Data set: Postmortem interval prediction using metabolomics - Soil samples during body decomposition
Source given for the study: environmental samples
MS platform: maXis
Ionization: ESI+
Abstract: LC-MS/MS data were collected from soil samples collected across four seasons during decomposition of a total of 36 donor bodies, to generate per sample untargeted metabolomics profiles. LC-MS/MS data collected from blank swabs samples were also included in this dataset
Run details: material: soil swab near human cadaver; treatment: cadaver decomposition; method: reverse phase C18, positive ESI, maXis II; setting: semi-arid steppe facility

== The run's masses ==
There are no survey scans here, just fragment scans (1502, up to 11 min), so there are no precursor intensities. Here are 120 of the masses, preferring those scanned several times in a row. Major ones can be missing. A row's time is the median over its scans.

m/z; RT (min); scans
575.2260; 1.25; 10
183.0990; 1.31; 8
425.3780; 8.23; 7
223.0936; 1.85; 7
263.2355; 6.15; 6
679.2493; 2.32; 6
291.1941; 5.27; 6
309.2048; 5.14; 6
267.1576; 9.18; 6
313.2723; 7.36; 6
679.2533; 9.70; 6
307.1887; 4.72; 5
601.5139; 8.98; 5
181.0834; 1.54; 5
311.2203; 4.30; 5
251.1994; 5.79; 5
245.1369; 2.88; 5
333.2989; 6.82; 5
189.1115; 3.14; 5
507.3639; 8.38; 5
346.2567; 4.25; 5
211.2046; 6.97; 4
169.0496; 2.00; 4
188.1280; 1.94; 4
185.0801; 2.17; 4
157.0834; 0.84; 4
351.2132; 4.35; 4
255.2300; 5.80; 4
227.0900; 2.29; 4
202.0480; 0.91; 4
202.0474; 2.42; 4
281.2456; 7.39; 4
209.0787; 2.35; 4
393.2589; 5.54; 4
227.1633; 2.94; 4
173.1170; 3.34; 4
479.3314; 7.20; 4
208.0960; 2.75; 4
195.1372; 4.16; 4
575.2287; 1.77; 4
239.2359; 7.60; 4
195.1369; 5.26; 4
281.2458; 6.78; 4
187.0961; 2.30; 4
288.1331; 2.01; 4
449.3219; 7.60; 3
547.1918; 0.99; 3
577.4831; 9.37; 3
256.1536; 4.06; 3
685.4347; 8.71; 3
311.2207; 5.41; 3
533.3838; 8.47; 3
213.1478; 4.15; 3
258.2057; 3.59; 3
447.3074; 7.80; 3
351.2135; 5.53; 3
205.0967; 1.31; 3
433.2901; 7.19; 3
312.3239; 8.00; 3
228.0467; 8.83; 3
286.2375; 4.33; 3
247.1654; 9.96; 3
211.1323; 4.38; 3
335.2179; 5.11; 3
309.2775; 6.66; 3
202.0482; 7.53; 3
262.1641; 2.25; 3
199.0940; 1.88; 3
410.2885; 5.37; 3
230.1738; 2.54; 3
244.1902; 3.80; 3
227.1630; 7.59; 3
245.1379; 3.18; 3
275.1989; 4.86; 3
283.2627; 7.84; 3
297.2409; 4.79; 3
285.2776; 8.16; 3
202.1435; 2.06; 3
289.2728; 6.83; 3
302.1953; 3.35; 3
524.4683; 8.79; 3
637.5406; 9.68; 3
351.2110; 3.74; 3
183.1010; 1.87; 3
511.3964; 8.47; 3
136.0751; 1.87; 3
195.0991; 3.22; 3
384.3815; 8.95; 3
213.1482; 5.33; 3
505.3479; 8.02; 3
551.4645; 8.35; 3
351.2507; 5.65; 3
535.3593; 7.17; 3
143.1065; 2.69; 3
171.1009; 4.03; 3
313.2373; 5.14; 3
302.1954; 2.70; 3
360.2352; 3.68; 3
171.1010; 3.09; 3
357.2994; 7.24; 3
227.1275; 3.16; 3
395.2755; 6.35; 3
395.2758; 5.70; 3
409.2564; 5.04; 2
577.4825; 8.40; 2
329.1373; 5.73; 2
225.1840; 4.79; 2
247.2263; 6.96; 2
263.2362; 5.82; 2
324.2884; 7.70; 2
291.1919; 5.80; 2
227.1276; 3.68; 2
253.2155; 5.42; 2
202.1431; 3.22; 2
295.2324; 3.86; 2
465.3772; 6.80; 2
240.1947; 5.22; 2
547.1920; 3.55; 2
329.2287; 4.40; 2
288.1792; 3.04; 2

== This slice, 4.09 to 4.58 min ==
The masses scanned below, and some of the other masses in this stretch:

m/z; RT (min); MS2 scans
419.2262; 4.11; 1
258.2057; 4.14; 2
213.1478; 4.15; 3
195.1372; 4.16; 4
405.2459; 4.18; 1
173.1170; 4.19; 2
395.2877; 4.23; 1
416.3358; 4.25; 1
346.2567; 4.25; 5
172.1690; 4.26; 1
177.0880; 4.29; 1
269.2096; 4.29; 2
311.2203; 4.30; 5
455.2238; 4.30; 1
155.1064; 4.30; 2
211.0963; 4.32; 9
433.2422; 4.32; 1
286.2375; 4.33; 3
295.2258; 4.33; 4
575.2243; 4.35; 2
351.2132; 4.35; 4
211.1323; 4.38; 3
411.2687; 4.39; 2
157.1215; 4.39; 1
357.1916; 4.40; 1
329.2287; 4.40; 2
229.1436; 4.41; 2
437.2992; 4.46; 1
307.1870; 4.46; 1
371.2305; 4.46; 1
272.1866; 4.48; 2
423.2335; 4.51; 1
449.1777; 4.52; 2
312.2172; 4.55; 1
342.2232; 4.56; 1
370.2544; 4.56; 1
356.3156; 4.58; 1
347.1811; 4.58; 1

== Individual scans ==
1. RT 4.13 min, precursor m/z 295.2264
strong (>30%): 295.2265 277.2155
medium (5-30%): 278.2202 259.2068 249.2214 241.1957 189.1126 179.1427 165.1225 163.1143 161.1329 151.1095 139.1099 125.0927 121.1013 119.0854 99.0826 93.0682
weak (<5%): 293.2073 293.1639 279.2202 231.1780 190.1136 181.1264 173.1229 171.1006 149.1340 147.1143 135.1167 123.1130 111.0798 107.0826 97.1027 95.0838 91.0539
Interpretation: The ion is C18H31O3+.
Fragment ions:
- 93.0682: C7H9+
- 95.0838: C7H11+
- 111.0798: C7H11O+
- 119.0854: C9H11+
- 121.1013: C9H13+
- 139.1099: C9H15O+
- 161.1329: C12H17+
- 179.1427: C12H19O+
- 241.1957: C18H25+ (loss of 3 H2O)
- 249.2214: C17H29O+ (loss of CH2O2)
- 259.2068: C18H27O+ (loss of 2 H2O)
- 277.2155: C18H29O2+ (loss of H2O)
- 295.2265: C18H31O3+ precursor

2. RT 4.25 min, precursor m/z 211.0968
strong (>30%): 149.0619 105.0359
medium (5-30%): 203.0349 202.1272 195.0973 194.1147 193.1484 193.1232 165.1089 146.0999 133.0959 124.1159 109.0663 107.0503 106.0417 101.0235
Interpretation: The ion is C11H15O4+. A better scan would help confirm this. Some main peaks are unassigned, so the spectrum may be mixed.

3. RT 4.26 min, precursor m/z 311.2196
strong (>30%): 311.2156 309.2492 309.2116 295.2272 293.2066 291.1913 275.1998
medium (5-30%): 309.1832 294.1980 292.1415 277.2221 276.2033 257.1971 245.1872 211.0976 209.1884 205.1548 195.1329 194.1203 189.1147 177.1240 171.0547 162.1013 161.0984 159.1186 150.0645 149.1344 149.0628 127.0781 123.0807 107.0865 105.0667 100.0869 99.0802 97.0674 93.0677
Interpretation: Mass differences fit 2 H2O to 275.1998. Low-mass fragments fit 107.0865 C8H11+. Formula: undetermined. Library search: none.

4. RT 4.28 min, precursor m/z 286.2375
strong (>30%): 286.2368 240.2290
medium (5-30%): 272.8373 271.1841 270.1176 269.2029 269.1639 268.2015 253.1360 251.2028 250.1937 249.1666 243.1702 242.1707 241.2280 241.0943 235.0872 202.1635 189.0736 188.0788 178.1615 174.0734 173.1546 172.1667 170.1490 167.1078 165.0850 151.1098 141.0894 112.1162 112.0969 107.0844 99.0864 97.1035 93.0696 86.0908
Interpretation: Tentative composition C16H32NO3+.

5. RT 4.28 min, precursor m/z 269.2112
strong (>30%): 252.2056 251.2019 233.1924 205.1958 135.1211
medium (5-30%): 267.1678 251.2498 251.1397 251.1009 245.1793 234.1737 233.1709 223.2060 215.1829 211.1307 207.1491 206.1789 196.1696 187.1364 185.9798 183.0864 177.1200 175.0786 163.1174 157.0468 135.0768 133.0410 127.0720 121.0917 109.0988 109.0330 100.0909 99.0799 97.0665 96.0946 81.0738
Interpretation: Tentative composition C16H29O3+. Some main peaks are unassigned, so the spectrum may be mixed.

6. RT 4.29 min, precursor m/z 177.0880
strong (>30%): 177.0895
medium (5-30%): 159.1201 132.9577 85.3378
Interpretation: The ion is C9H14NaO2+. Another ion of the same compound would help confirm this.

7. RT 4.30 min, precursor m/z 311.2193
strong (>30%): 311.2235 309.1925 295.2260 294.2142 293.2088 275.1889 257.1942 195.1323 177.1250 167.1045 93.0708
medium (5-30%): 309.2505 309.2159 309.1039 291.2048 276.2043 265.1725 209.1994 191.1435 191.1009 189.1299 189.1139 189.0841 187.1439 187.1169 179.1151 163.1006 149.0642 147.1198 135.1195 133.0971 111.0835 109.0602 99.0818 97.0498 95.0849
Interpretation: The ion is C18H31O4+. A better scan would help confirm this. Some main peaks are unassigned, so the spectrum may be mixed.

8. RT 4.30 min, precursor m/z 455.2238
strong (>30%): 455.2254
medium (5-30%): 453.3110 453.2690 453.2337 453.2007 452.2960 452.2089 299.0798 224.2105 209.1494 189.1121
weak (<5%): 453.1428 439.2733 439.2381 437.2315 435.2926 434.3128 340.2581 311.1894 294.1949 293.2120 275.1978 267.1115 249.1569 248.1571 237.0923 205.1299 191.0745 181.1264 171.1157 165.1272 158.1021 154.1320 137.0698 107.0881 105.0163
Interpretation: The ion is C21H36NaO9+. A better scan would help confirm this.

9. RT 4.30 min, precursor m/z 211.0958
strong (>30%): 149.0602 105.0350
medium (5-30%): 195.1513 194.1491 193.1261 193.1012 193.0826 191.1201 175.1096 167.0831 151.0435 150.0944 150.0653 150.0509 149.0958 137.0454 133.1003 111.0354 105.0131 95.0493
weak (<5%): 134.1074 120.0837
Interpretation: Likely 2-(2-Hydroxyethoxy)ethyl benzoate, O=C(OCCOCCO)c1ccccc1 (C11H14O4, [M+H]+). A better scan would help confirm this.
Fragment ions:
- 95.0493: C6H7O+
- 105.0350: C7H5O+ benzoyl
- 133.1003: C10H13+ (loss of CH2O4)
- 149.0602: C9H9O2+ (*CCOC(=O)c1ccccc1)
- 149.0958: C10H13O+ (loss of CH2O3)
Chance of each structure for C11H14O4 [M+H]+:
- 0.71 2-(2-Hydroxyethoxy)ethyl benzoate, O=C(OCCOCCO)c1ccccc1
- 0.29 something else

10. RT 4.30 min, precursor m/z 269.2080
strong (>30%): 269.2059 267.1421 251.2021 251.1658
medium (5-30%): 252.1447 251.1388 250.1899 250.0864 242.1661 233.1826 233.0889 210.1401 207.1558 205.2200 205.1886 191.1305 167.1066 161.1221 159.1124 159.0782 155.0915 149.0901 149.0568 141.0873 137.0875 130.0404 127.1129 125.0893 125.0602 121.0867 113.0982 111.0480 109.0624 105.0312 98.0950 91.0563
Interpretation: Formula: undetermined. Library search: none.

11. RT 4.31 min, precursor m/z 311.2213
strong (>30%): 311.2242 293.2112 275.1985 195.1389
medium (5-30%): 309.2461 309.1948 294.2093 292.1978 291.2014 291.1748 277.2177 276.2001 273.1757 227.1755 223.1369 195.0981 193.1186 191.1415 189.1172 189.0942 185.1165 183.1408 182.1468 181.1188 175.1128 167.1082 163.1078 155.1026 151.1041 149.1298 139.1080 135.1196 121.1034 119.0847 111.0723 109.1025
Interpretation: Ion C18H31O4+, likely [M+H]+ of C18H30O4; structure open.

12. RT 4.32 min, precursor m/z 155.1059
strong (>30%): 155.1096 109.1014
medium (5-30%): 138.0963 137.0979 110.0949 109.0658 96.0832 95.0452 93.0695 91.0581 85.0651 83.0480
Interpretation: Ion C9H15O2+, likely [M+H]+ of C9H14O2; structure open.
Fragment ions:
- 83.0480: C5H7O+ (loss of C4H8O)
- 85.0651: C5H9O+ (loss of C4H6O)
- 93.0695: C7H9+ (loss of C2H6O2)
- 109.0658: C7H9O+ (loss of C2H6O)
- 109.1014: C8H13+ (loss of CH2O2)
- 137.0979: C9H13O+ (loss of H2O)
Chance of each structure for C9H14O2 [M+H]+:
- 0.43 2-nonen-4-olide, CCCCCC1C=CC(=O)O1
- 0.05 2-butan-2-yl-2,3-dihydropyran-6-one, CCC(C)C1CC=CC(=O)O1
- 0.03 2-butyl-3-methyl-2H-furan-5-one, CCCCC1OC(=O)C=C1C
- 0.49 something else

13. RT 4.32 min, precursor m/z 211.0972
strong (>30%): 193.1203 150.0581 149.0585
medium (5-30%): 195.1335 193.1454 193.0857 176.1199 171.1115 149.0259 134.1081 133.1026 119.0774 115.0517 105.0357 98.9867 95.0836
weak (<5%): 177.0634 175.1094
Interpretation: Likely 2-(2-Hydroxyethoxy)ethyl benzoate, O=C(OCCOCCO)c1ccccc1 (C11H14O4, [M+H]+). A better scan would help confirm this.
Fragment ions:
- 95.0836: C7H11+
- 133.1026: C10H13+ (loss of CH2O4)
- 149.0585: C9H9O2+ (*CCOC(=O)c1ccccc1)
- 193.0857: C11H13O3+ (loss of H2O)
Chance of each structure for C11H14O4 [M+H]+:
- 0.77 2-(2-Hydroxyethoxy)ethyl benzoate, O=C(OCCOCCO)c1ccccc1
- 0.23 something else

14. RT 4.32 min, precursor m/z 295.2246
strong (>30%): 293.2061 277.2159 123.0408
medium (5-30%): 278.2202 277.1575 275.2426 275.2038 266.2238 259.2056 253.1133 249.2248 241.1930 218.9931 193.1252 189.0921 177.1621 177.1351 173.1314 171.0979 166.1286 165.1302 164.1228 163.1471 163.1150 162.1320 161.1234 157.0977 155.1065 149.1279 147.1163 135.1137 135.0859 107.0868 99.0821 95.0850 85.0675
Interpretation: Mass differences fit H2O to 277.2159, 2 H2O to 259.2056, 3 H2O to 241.1930. Low-mass fragments fit 107.0868 C8H11+, 99.0821 C6H11O+. Candidate ion formulas, none certain: C16H32NaO3+, score 0.10. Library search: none.

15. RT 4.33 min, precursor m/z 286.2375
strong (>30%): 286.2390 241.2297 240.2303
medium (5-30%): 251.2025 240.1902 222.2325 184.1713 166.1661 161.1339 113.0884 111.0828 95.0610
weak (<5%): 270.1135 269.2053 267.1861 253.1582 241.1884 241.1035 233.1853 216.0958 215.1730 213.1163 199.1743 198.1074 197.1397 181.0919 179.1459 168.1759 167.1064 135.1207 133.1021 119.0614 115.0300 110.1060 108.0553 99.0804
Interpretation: Ion C16H32NO3+, likely [M+H]+ of C16H31NO3; structure open.
Fragment ions:
- 99.0804: C6H11O+
- 133.1021: C10H13+
- 184.1713: C11H22NO+
- 240.2303: C15H30NO+ (loss of CH2O2)
- 251.2025: C16H27O2+ (loss of H2O + NH3)
- 286.2390: C16H32NO3+ precursor

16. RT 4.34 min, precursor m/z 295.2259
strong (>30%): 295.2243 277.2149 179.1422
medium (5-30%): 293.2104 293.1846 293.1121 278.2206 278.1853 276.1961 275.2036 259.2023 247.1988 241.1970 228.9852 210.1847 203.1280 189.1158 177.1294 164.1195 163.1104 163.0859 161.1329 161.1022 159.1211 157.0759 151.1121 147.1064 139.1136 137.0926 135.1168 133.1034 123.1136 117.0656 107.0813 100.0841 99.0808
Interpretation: The ion is C18H31O3+.
Fragment ions:
- 99.0808: C6H11O+
- 135.1168: C10H15+
- 151.1121: C10H15O+
- 161.1329: C12H17+
- 163.1104: C11H15O+
- 177.1294: C12H17O+
- 179.1422: C12H19O+
- 241.1970: C18H25+ (loss of 3 H2O)
- 277.2149: C18H29O2+ (loss of H2O)
- 295.2243: C18H31O3+ precursor

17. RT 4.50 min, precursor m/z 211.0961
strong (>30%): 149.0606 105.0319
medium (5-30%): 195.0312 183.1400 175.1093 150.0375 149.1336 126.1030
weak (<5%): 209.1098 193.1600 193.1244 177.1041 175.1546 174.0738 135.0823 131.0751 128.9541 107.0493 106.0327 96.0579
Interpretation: Ion C11H15O4+, likely [M+H]+ of C11H14O4; structure open.
Fragment ions:
- 105.0319: C7H5O+
- 107.0493: C7H7O+
- 149.0606: C9H9O2+ (loss of C2H6O2)
Chance of each structure for C11H14O4 [M+H]+:
- 0.38 2-(2-Hydroxyethoxy)ethyl benzoate, O=C(OCCOCCO)c1ccccc1
- 0.62 something else

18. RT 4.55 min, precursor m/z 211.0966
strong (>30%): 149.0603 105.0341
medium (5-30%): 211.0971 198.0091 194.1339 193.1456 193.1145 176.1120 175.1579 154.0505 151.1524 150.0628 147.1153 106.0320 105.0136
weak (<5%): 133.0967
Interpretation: [M+H]+ of C11H14O4; best candidate, uncertain: 2-(2-Hydroxyethoxy)ethyl benzoate, O=C(OCCOCCO)c1ccccc1.
Fragment ions:
- 105.0341: C7H5O+
- 149.0603: C9H9O2+ (loss of C2H6O2)
- 211.0971: C11H15O4+ precursor
Chance of each structure for C11H14O4 [M+H]+:
- 0.58 2-(2-Hydroxyethoxy)ethyl benzoate, O=C(OCCOCCO)c1ccccc1
- 0.42 something else

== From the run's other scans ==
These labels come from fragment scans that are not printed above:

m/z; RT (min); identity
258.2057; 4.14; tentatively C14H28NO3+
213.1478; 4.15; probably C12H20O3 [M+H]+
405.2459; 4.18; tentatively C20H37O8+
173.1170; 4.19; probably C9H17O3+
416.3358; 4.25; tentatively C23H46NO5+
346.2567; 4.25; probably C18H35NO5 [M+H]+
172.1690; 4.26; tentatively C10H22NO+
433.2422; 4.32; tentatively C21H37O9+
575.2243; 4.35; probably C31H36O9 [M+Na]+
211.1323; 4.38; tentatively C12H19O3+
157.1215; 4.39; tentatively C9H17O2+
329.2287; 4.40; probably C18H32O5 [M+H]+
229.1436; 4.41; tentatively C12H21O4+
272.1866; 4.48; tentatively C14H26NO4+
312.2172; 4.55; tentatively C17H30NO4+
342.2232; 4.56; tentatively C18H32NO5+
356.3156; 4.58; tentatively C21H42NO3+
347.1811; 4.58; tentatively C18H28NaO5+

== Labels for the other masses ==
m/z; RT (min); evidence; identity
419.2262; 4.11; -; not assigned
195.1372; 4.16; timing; probably [M+H-H2O]+ of the molecule that gives 213.1478 (C12H20O3)
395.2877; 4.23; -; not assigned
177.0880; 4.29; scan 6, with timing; probably [M+Na]+ of the molecule that gives 155.1064 (C9H14O2)
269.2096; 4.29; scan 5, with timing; probably [M+H-NH3]+ of the molecule that gives 286.2375 (C16H31NO3)
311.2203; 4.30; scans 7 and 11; probably C18H30O4 [M+H]+
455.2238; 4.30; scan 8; probably C21H36NaO9+
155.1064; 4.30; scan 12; probably C9H14O2 [M+H]+
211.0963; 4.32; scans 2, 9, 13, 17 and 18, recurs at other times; likely 2-(2-Hydroxyethoxy)ethyl benzoate, C11H14O4 [M+H]+, usually a lab contaminant (perhaps background, or a peak's tail)
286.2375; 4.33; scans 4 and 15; probably C16H31NO3 [M+H]+
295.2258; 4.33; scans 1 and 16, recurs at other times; C18H31O3+ (perhaps background, or a peak's tail)
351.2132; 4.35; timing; probably [M+Na]+ of the molecule that gives 329.2287 (C18H32O5)
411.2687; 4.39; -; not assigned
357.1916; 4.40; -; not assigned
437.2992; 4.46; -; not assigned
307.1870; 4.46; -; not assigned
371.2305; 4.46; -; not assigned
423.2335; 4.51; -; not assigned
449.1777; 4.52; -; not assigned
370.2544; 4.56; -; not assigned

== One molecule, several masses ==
- At 4.15 min, 2 masses probably come from one molecule, C12H20O3: 213.1478 [M+H]+ and 195.1372 [M+H-H2O]+.
- At 4.30 min, 2 masses probably come from one molecule, C9H14O2: 155.1064 [M+H]+ and 177.0880 [M+Na]+.
- At 4.33 min, 2 masses probably come from one molecule, C16H31NO3: 286.2375 [M+H]+ and 269.2096 [M+H-NH3]+.
- At 4.40 min, 2 masses probably come from one molecule, C18H32O5: 329.2287 [M+H]+ and 351.2132 [M+Na]+.